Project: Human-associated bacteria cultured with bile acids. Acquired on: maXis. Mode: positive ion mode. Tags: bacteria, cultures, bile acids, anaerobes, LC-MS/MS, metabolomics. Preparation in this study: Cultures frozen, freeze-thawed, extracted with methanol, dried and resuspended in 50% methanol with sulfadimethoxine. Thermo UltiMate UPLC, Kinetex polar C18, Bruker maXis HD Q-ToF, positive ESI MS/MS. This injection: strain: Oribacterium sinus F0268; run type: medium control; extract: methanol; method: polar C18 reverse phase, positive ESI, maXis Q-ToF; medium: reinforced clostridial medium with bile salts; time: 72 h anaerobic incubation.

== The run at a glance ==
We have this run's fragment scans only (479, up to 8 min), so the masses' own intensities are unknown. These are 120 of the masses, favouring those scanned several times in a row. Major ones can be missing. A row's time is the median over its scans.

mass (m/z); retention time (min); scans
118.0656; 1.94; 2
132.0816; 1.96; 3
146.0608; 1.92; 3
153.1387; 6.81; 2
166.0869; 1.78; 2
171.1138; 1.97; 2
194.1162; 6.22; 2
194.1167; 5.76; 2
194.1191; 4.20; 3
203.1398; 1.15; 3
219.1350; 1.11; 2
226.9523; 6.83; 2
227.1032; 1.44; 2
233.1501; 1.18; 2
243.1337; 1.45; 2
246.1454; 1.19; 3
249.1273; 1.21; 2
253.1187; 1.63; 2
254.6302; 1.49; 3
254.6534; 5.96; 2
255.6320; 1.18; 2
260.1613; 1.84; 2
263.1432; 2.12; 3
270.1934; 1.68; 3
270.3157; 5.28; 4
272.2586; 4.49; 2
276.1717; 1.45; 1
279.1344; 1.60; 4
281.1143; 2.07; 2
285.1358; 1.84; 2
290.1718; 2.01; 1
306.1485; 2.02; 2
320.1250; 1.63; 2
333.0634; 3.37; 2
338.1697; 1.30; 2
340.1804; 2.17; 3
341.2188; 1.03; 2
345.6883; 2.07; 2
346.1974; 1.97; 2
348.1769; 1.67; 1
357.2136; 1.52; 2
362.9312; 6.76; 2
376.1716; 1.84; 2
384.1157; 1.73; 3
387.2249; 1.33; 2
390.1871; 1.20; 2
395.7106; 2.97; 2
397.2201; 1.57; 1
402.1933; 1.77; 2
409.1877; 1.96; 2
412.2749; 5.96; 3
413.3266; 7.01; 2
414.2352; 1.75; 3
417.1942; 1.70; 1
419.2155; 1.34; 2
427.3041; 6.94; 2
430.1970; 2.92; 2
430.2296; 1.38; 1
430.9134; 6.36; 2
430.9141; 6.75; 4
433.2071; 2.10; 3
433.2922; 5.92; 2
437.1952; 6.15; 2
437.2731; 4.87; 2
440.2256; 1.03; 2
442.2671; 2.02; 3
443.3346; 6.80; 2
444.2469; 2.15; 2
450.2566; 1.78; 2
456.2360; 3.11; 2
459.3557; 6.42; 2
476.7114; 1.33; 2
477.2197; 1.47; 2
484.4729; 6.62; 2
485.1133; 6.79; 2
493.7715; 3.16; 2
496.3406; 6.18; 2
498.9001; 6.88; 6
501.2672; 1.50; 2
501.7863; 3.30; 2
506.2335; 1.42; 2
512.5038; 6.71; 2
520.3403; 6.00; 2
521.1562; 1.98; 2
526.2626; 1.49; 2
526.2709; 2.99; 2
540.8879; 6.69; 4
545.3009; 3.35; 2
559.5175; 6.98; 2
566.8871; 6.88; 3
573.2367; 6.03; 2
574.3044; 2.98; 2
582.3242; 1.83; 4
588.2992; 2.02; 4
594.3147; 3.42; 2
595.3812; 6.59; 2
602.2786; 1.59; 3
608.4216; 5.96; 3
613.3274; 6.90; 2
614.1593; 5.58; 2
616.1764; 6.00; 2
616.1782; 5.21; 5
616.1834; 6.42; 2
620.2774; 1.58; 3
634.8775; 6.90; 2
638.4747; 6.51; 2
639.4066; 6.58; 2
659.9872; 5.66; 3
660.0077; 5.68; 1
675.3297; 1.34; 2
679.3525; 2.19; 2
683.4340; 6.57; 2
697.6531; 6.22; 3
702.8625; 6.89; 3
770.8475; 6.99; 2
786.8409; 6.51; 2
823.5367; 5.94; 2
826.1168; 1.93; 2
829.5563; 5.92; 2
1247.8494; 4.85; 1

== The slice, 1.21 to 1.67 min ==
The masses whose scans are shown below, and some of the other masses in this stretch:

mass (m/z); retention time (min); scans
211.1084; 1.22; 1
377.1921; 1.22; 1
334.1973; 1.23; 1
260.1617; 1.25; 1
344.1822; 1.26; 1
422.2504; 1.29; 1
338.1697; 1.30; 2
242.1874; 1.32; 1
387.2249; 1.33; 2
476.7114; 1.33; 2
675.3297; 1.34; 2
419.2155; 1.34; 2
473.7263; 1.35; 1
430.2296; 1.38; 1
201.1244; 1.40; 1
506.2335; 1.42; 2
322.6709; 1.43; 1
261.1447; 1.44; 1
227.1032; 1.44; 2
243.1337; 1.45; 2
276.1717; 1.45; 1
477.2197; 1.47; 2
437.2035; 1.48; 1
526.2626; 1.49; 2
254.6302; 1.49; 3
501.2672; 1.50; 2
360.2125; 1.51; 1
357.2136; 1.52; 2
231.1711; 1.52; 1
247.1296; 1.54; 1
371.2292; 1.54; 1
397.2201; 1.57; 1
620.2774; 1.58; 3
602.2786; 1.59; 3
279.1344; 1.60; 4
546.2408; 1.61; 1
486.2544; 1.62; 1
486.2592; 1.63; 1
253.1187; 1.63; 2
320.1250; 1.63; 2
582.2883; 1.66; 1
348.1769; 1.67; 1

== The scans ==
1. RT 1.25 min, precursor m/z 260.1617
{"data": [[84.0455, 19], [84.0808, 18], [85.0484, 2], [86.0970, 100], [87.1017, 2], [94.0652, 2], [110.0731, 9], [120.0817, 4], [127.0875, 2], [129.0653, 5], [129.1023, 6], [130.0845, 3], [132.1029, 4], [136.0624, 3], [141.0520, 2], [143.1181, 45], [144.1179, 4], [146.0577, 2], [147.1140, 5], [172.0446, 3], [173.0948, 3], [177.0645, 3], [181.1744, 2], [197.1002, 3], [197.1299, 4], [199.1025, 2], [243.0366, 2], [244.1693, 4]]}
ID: C11H22N3O4+; most likely C11H21N3O4 as [M+H]+. No structure assigned. Estimated probability 0.97. Likely class: Carboxylic acids and derivatives.
Assigned peaks: 143.1181 C7H15N2O+; 132.1029 C6H14NO2+; 129.1023 C6H13N2O+; 129.0653 C5H9N2O2+; 86.0970 C5H12N+; 84.0808 C5H10N+
Possible structures for C11H21N3O4 [M+H]+ (probability): 0.09 Gly-Ile-Ala, CCC(C)C(NC(=O)CN)C(=O)NC(C)C(=O)O; 0.06 Gly-Ala-Ile, CCC(C)C(NC(=O)C(C)NC(=O)CN)C(=O)O; 0.04 Ala-Gly-Ile, CCC(C)C(NC(=O)CNC(=O)C(C)N)C(=O)O; 0.03 Gly-Leu-Ala, CC(C)CC(NC(=O)CN)C(=O)NC(C)C(=O)O; 0.78 none of these

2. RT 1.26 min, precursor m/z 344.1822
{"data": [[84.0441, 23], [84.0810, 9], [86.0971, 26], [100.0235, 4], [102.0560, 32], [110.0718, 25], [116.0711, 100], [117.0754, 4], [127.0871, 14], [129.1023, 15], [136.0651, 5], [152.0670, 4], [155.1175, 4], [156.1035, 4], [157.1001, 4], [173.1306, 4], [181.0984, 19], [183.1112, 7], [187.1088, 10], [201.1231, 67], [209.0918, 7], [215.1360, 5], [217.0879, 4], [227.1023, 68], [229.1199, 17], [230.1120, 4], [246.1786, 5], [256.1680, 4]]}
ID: C15H26N3O6+; most likely C15H25N3O6 as [M+H]+. No structure assigned. Estimated probability 0.98. Likely class: Carboxylic acids and derivatives.
Assigned peaks: 229.1199 C13H15N3O+•; 227.1023 C10H15N2O4+; 209.0918 C10H13N2O3+; 201.1231 C9H17N2O3+; 152.0670 C3H10N3O4+; 129.1023 C6H13N2O+; 127.0871 C6H11N2O+; 116.0711 C5H10NO2+; 110.0718 C5H8N3+; 86.0971 C5H12N+; 84.0810 C5H10N+; 84.0441 C4H6NO+
Possible structures for C15H25N3O6 [M+H]+ (probability): 0.47 Glu-Val-Pro, CC(C)C(NC(=O)C(N)CCC(=O)O)C(=O)N1CCCC1C(=O)O; 0.03 Val-Glu-Pro, CC(C)C(N)C(=O)NC(CCC(=O)O)C(=O)N1CCCC1C(=O)O; 0.50 none of these

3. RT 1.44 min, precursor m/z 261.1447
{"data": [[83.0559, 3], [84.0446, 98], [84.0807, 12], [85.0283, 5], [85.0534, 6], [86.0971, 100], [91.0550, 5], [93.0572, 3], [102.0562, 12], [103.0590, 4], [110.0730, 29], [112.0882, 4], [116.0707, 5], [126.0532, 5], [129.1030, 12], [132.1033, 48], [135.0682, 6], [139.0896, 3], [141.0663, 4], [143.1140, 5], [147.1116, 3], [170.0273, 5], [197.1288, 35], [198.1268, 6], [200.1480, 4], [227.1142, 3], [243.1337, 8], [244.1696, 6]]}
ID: C11H21N2O5+; most likely C11H20N2O5 as [M+H]+. No structure assigned. Estimated probability 0.95. Likely class: Carboxylic acids and derivatives.
Assigned peaks: 243.1337 C11H19N2O4+ loss of H2O; 197.1288 C10H17N2O2+ loss of CH2O2 + H2O; 141.0663 C6H9N2O2+; 129.1030 C6H13N2O+; 116.0707 C5H10NO2+; 91.0550 C7H7+; 86.0971 C5H12N+; 85.0283 C4H5O2+; 84.0807 C5H10N+; 84.0446 C4H6NO+
Possible structures for C11H20N2O5 [M+H]+ (probability): 0.50 Glu-Leu, CC(C)CC(NC(=O)C(N)CCC(=O)O)C(=O)O; 0.04 glutamylisoleucine, CCC(C)C(NC(=O)C(N)CCC(=O)O)C(=O)O; 0.46 none of these

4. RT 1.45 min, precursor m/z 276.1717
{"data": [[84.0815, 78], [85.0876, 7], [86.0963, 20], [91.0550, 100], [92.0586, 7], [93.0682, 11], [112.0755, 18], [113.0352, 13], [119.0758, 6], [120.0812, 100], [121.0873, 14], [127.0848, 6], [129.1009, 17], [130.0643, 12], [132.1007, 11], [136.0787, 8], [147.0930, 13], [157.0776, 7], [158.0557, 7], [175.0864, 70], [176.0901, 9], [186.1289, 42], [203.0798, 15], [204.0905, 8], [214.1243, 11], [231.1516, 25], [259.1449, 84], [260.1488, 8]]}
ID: The ion is C15H22N3O2+. Estimated probability 1.00. Likely class: Carboxylic acids and derivatives.
Assigned peaks: 259.1449 C15H19N2O2+ loss of NH3; 175.0864 C10H11N2O+; 130.0643 C9H8N+; 120.0812 C8H10N+; 113.0352 C4H5N2O2+; 112.0755 C6H10NO+; 91.0550 C7H7+; 86.0963 C5H12N+; 84.0815 C5H10N+
Possible structures for C15H21N3O2 [M+H]+ (probability): 0.41 3-(4-aminobutyl)-6-benzylpiperazine-2,5-dione, NCCCCC1NC(=O)C(Cc2ccccc2)NC1=O; 0.59 none of these

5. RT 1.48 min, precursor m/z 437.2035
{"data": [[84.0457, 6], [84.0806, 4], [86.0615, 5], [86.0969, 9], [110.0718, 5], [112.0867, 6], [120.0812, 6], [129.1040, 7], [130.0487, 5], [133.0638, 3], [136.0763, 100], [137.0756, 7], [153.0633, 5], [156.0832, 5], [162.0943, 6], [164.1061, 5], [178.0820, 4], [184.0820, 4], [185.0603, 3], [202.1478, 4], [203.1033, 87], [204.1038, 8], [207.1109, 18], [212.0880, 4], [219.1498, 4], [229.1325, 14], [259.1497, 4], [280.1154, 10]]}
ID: C20H29N4O7+; most likely C20H28N4O7 as [M+H]+. No structure assigned. Estimated probability 0.94. Likely class: Polypeptides.
Assigned peaks: 280.1154 C9H18N3O7+; 229.1325 C14H17N2O+; 212.0880 C5H14N3O6+; 203.1033 C8H15N2O4+; 178.0820 C5H12N3O4+; 164.1061 C10H14NO+; 136.0763 C8H10NO+; 120.0812 C8H10N+; 112.0867 C5H10N3+; 110.0718 C5H8N3+; 86.0969 C5H12N+; 84.0806 C5H10N+

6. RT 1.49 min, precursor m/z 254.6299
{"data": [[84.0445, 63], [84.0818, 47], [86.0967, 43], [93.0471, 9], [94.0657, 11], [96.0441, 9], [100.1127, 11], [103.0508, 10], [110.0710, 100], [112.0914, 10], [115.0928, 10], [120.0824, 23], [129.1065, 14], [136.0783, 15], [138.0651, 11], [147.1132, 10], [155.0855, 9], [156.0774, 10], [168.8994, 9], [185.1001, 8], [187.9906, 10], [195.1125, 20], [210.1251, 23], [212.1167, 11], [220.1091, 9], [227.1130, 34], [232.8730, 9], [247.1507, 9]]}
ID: Unassigned.

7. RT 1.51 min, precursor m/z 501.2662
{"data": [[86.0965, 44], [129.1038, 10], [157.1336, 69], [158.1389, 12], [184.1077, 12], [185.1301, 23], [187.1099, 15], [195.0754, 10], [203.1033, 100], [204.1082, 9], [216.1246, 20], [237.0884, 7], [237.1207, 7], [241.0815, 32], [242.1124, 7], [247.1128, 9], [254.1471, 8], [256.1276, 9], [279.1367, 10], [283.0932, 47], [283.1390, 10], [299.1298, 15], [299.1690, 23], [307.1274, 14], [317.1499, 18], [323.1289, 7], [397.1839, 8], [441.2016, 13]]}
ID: C21H37N6O8+; most likely C21H36N6O8 as [M+H]+. No structure assigned. Estimated probability 0.93.
Assigned peaks: 299.1298 C7H19N6O7+; 283.0932 C12H15N2O6+; 241.0815 C10H13N2O5+; 237.0884 C12H9N6+; 216.1246 C11H14N5+; 187.1099 C11H13N3+•; 184.1077 C8H14N3O2+; 157.1336 C8H17N2O+; 86.0965 C5H12N+

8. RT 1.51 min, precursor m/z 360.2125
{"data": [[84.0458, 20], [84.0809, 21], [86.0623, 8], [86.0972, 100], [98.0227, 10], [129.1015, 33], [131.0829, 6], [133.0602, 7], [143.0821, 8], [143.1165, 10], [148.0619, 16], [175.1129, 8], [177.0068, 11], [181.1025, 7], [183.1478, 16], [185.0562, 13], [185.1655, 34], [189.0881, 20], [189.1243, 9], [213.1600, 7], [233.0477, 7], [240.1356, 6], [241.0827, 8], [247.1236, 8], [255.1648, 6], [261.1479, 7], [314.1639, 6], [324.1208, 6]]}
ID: Tentative composition C16H30N3O6+. Estimated probability 0.90.
Assigned peaks: 213.1600 C11H21N2O2+; 189.1243 C8H17N2O3+; 189.0881 C7H13N2O4+; 185.1655 C10H21N2O+; 185.0562 C7H9N2O4+; 143.0821 C6H11N2O2+; 133.0602 C4H9N2O3+; 129.1015 C6H13N2O+; 98.0227 C4H4NO2+; 86.0972 C5H12N+; 84.0809 C5H10N+
Possible structures for C16H29N3O6 [M+H]+ (probability): 0.20 Leu-Val-Glu, CC(C)CC(N)C(=O)NC(C(=O)NC(CCC(=O)O)C(=O)O)C(C)C; 0.12 Ile-Val-Glu, CCC(C)C(N)C(=O)NC(C(=O)NC(CCC(=O)O)C(=O)O)C(C)C; 0.07 Val-Ile-Glu, CCC(C)C(NC(=O)C(N)C(C)C)C(=O)NC(CCC(=O)O)C(=O)O; 0.06 Val-Leu-Glu, CC(C)CC(NC(=O)C(N)C(C)C)C(=O)NC(CCC(=O)O)C(=O)O; 0.03 CCCC(NC(=O)C(N)CC(C)C)C(=O)NC(CCC(=O)O)C(=O)O (in silico); 0.52 none of these

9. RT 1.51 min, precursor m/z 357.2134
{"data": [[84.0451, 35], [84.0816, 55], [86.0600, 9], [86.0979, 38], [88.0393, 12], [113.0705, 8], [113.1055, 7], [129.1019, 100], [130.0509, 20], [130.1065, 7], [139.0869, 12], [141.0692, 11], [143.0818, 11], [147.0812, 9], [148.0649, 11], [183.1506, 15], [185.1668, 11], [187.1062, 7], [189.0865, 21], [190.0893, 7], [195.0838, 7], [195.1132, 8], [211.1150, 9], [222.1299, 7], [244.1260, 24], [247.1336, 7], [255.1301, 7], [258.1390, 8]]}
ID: Tentative composition C16H29N4O5+. Estimated probability 0.59.
Assigned peaks: 195.1132 C10H15N2O2+; 189.0865 C7H13N2O4+; 147.0812 C10H11O+; 143.0818 C6H11N2O2+; 141.0692 C11H9+; 139.0869 C7H11N2O+; 129.1019 C6H13N2O+; 113.0705 C5H9N2O+; 88.0393 C3H6NO2+; 86.0600 C4H8NO+; 84.0816 C5H10N+; 84.0451 C4H6NO+

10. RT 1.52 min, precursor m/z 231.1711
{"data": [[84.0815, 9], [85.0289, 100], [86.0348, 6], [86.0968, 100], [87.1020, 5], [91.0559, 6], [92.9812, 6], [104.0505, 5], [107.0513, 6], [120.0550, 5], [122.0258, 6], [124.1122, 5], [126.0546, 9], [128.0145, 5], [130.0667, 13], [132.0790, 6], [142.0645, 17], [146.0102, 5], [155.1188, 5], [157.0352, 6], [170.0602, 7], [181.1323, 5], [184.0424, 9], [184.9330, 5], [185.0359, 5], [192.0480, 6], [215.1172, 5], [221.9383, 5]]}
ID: C11H23N2O3+; most likely C11H22N2O3 as [M+H]+. No structure assigned. Estimated probability 0.82. Likely class: Carboxylic acids and derivatives.
Assigned peaks: 155.1188 C8H15N2O+ loss of C3H8O2; 126.0546 C6H8NO2+; 124.1122 C8H14N+; 86.0968 C5H12N+; 85.0289 C4H5O2+; 84.0815 C5H10N+

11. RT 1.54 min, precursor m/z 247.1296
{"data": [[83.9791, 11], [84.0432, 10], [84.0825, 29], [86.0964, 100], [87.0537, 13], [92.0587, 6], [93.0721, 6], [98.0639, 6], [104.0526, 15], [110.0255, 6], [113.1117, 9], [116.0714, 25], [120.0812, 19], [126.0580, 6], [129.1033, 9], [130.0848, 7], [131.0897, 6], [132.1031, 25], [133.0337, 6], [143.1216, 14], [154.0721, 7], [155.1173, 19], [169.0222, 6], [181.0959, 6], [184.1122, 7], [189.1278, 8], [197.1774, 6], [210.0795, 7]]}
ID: C10H19N2O5+; most likely C10H18N2O5 as [M+H]+. No structure assigned. Estimated probability 0.79. Likely class: Carboxylic acids and derivatives.
Assigned peaks: 155.1173 C8H15N2O+ loss of C2H4O4; 120.0812 C8H10N+; 116.0714 C5H10NO2+; 86.0964 C5H12N+

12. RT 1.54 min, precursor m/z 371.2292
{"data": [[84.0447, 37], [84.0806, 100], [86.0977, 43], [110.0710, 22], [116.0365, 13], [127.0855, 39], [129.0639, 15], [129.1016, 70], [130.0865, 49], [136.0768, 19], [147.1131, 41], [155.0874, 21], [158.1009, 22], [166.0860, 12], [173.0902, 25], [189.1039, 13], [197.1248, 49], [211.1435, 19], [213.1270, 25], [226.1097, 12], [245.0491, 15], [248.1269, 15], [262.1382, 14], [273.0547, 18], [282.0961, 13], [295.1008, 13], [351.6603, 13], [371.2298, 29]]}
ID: Tentative composition C17H31N4O5+. Estimated probability 0.59.
Assigned peaks: 371.2298 precursor; 262.1382 C10H20N3O5+; 248.1269 C14H18NO3+; 226.1097 C14H14N2O+•; 213.1270 C15H17O+; 211.1435 C11H19N2O2+; 197.1248 C5H17N4O4+; 166.0860 C9H12NO2+; 147.1131 C6H15N2O2+; 130.0865 C6H12NO2+; 129.1016 C6H13N2O+; 116.0365 C7H4N2+•; 110.0710 C5H8N3+; 84.0806 C5H10N+; 84.0447 C4H6NO+

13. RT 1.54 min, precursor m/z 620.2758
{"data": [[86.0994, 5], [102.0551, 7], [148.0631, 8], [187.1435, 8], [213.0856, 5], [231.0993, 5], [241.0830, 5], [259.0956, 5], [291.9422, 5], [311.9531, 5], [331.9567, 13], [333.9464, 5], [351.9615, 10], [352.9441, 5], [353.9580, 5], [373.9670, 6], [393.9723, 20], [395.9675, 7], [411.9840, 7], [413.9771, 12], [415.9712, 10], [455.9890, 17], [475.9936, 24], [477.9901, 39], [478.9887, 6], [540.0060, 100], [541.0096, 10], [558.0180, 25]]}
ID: The ion is C25H42N5O13+. A better scan would help confirm this. Much of the strong signal is not assigned to this ion.

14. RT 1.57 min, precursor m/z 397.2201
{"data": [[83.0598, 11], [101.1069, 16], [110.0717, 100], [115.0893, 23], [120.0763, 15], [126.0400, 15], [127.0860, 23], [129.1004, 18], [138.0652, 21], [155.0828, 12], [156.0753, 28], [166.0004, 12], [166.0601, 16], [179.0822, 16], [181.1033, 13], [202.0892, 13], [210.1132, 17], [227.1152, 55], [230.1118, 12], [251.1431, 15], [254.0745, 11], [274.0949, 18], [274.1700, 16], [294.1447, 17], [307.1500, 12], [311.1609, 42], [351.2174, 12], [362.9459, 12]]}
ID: Tentative composition C17H29N6O5+. Estimated probability 0.57.
Assigned peaks: 307.1500 C13H19N6O3+ loss of C4H10O2; 294.1447 C14H20N3O4+; 274.0949 C14H14N2O4+•; 254.0745 C8H10N6O4+•; 251.1431 C16H17N3+•; 230.1118 C7H14N6O3+•; 227.1152 C11H17NO4+•; 210.1132 C11H16NO3+; 179.0822 C9H11N2O2+; 127.0860 C6H11N2O+; 126.0400 C2H8NO5+; 120.0763 C3H10N3O2+; 110.0717 C5H8N3+; 101.1069 C5H13N2+; 83.0598 C4H7N2+

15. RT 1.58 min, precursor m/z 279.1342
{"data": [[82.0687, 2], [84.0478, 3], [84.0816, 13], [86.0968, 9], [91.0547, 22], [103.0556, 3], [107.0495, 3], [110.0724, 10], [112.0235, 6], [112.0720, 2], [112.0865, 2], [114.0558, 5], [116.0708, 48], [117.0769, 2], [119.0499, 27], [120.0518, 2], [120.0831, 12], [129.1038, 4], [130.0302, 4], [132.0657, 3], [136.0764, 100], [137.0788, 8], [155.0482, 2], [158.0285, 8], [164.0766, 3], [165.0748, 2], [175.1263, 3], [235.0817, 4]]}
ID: Formula C14H18N2O4, ion [M+H]+. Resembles tyrosyl-proline (NC(Cc1ccc(O)cc1)C(=O)N1CCCC1C(=O)O) but not peak for peak; possibly an isomer. Belongs to Organic acids and derivatives / Carboxylic acids and derivatives.
Assigned peaks: 136.0764 C8H10NO+; 119.0499 C8H7O+; 116.0708 C5H10NO2+; 114.0558 C5H8NO2+; 91.0547 C7H7+; 86.0968 C5H12N+; 84.0816 C5H10N+

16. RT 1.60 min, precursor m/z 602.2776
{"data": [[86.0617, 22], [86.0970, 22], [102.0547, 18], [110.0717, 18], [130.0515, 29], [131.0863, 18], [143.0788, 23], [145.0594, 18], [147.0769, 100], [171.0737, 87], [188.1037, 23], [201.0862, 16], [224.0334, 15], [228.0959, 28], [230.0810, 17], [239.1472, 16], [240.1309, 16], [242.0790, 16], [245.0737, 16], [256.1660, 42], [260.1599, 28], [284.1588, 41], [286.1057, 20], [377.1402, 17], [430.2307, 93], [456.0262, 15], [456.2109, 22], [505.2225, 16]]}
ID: C24H40N7O11+; most likely C24H39N7O11 as [M+H]+. No structure assigned. Estimated probability 0.88. Likely class: Carboxylic acids and derivatives. A better scan would help confirm this.
Assigned peaks: 505.2225 C19H33N6O10+ loss of C5H7NO; 260.1599 C11H22N3O4+; 256.1660 C12H22N3O3+; 245.0737 C4H13N4O8+; 242.0790 C10H8N7O+; 240.1309 C6H18N5O5+; 239.1472 C6H19N6O4+; 230.0810 C13H12NO3+; 201.0862 C8H13N2O4+; 188.1037 C7H14N3O3+; 147.0769 C5H11N2O3+; 131.0863 C10H11+; 130.0515 C8H6N2+•; 110.0717 C5H8N3+; 102.0547 C4H8NO2+; 86.0970 C5H12N+

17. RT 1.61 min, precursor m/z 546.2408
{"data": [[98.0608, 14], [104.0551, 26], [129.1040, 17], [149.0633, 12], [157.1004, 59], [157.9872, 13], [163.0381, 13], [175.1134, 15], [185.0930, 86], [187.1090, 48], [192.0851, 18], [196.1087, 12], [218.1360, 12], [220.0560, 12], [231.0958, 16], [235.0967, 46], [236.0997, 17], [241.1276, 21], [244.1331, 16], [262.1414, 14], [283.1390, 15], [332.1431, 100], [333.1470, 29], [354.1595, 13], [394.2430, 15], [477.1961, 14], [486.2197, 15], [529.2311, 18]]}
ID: Tentative composition C22H36N5O11+. Estimated probability 0.64.
Assigned peaks: 486.2197 C20H32N5O9+ loss of C2H4O2; 354.1595 C20H22N2O4+•; 244.1331 C15H18NO2+; 241.1276 C9H21O7+; 231.0958 C7H13N5O4+•; 220.0560 C6H10N3O6+; 196.1087 C9H14N3O2+; 185.0930 C8H13N2O3+; 163.0381 C9H7O3+; 157.1004 C12H13+; 98.0608 C5H8NO+

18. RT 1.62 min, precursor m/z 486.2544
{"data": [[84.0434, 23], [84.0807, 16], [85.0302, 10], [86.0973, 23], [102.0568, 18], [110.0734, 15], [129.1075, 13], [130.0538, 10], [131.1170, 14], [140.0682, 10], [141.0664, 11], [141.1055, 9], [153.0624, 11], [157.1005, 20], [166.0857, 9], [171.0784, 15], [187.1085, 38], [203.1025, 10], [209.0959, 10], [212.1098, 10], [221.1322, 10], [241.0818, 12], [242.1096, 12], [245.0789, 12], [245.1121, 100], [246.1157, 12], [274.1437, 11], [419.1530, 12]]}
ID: Tentative composition C21H36N5O8+. A better scan would help confirm this. Estimated probability 0.68.
Assigned peaks: 274.1437 C16H20NO3+; 245.0789 C12H11N3O3+•; 242.1096 C5H16N5O6+; 241.0818 C10H13N2O5+; 221.1322 C17H17+; 209.0959 C15H13O+; 203.1025 C8H15N2O4+; 187.1085 C8H15N2O3+; 171.0784 C10H9N3+•; 166.0857 C9H12NO2+; 157.1005 C12H13+; 141.0664 C6H9N2O2+; 131.1170 C6H15N2O+; 86.0973 C5H12N+; 84.0807 C5H10N+

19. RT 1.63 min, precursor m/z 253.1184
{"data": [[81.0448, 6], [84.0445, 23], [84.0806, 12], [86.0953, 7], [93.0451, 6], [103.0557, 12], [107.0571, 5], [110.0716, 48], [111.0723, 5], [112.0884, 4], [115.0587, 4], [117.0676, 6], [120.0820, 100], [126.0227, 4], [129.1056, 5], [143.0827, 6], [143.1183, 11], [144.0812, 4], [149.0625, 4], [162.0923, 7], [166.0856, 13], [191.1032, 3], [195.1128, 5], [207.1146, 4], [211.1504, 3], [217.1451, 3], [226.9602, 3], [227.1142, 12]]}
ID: Tentative composition C12H17N2O4+.

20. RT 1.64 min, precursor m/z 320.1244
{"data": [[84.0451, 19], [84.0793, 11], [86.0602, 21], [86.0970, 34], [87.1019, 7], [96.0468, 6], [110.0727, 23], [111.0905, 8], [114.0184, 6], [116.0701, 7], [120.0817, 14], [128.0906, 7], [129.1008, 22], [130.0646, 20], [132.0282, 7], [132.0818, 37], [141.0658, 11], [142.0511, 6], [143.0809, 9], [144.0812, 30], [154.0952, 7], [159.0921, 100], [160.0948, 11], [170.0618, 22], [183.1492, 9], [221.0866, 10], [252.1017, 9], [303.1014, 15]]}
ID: Likely Tryptophyl-Aspartate, NC(Cc1c[nH]c2ccccc12)C(=O)NC(CC(=O)O)C(=O)O or a close isomer (C15H17N3O5, [M+H]+). Estimated probability 0.72. Likely class: Carboxylic acids and derivatives.
Assigned peaks: 159.0921 C10H11N2+; 144.0812 C10H10N+; 143.0809 C6H11N2O2+; 141.0658 C6H9N2O2+; 132.0282 C4H6NO4+; 130.0646 C9H8N+; 120.0817 C8H10N+; 116.0701 C5H10NO2+; 114.0184 C4H4NO3+; 86.0970 C5H12N+; 86.0602 C4H8NO+; 84.0451 C4H6NO+

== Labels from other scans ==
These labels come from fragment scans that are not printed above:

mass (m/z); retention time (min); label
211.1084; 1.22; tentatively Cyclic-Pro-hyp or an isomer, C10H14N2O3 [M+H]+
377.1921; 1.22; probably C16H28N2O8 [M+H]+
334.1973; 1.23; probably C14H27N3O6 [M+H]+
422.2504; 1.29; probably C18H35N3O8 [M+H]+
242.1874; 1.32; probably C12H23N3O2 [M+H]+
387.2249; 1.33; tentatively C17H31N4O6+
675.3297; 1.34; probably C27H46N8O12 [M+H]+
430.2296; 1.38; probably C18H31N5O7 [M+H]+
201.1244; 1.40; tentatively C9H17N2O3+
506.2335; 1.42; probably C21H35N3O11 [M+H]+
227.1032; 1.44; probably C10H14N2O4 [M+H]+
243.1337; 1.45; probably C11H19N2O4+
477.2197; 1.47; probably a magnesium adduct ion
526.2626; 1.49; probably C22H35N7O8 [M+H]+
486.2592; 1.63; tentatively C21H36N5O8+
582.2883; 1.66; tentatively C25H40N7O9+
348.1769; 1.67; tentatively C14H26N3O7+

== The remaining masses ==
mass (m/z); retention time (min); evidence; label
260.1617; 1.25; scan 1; probably C11H21N3O4 [M+H]+
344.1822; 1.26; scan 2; probably C15H25N3O6 [M+H]+
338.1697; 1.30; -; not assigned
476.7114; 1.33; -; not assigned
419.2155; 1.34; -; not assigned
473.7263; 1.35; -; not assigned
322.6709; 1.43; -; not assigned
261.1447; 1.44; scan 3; probably C11H20N2O5 [M+H]+
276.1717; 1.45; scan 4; C15H22N3O2+
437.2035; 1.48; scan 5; probably C20H28N4O7 [M+H]+
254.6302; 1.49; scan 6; not assigned
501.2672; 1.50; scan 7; probably C21H36N6O8 [M+H]+
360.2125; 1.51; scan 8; tentatively C16H30N3O6+
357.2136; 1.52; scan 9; tentatively C16H29N4O5+
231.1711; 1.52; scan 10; probably C11H22N2O3 [M+H]+
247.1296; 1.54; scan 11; probably C10H18N2O5 [M+H]+
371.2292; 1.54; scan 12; tentatively C17H31N4O5+
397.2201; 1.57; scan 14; tentatively C17H29N6O5+
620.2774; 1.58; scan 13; probably C25H42N5O13+ (the spectrum may be mixed)
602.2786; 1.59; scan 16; probably C24H39N7O11 [M+H]+
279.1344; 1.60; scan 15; tentatively tyrosyl-proline or an isomer, C14H18N2O4 [M+H]+
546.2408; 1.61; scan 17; tentatively C22H36N5O11+
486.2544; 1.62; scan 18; tentatively C21H36N5O8+
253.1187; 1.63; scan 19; tentatively C12H17N2O4+
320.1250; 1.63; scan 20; likely Tryptophyl-Aspartate or an isomer, C15H17N3O5 [M+H]+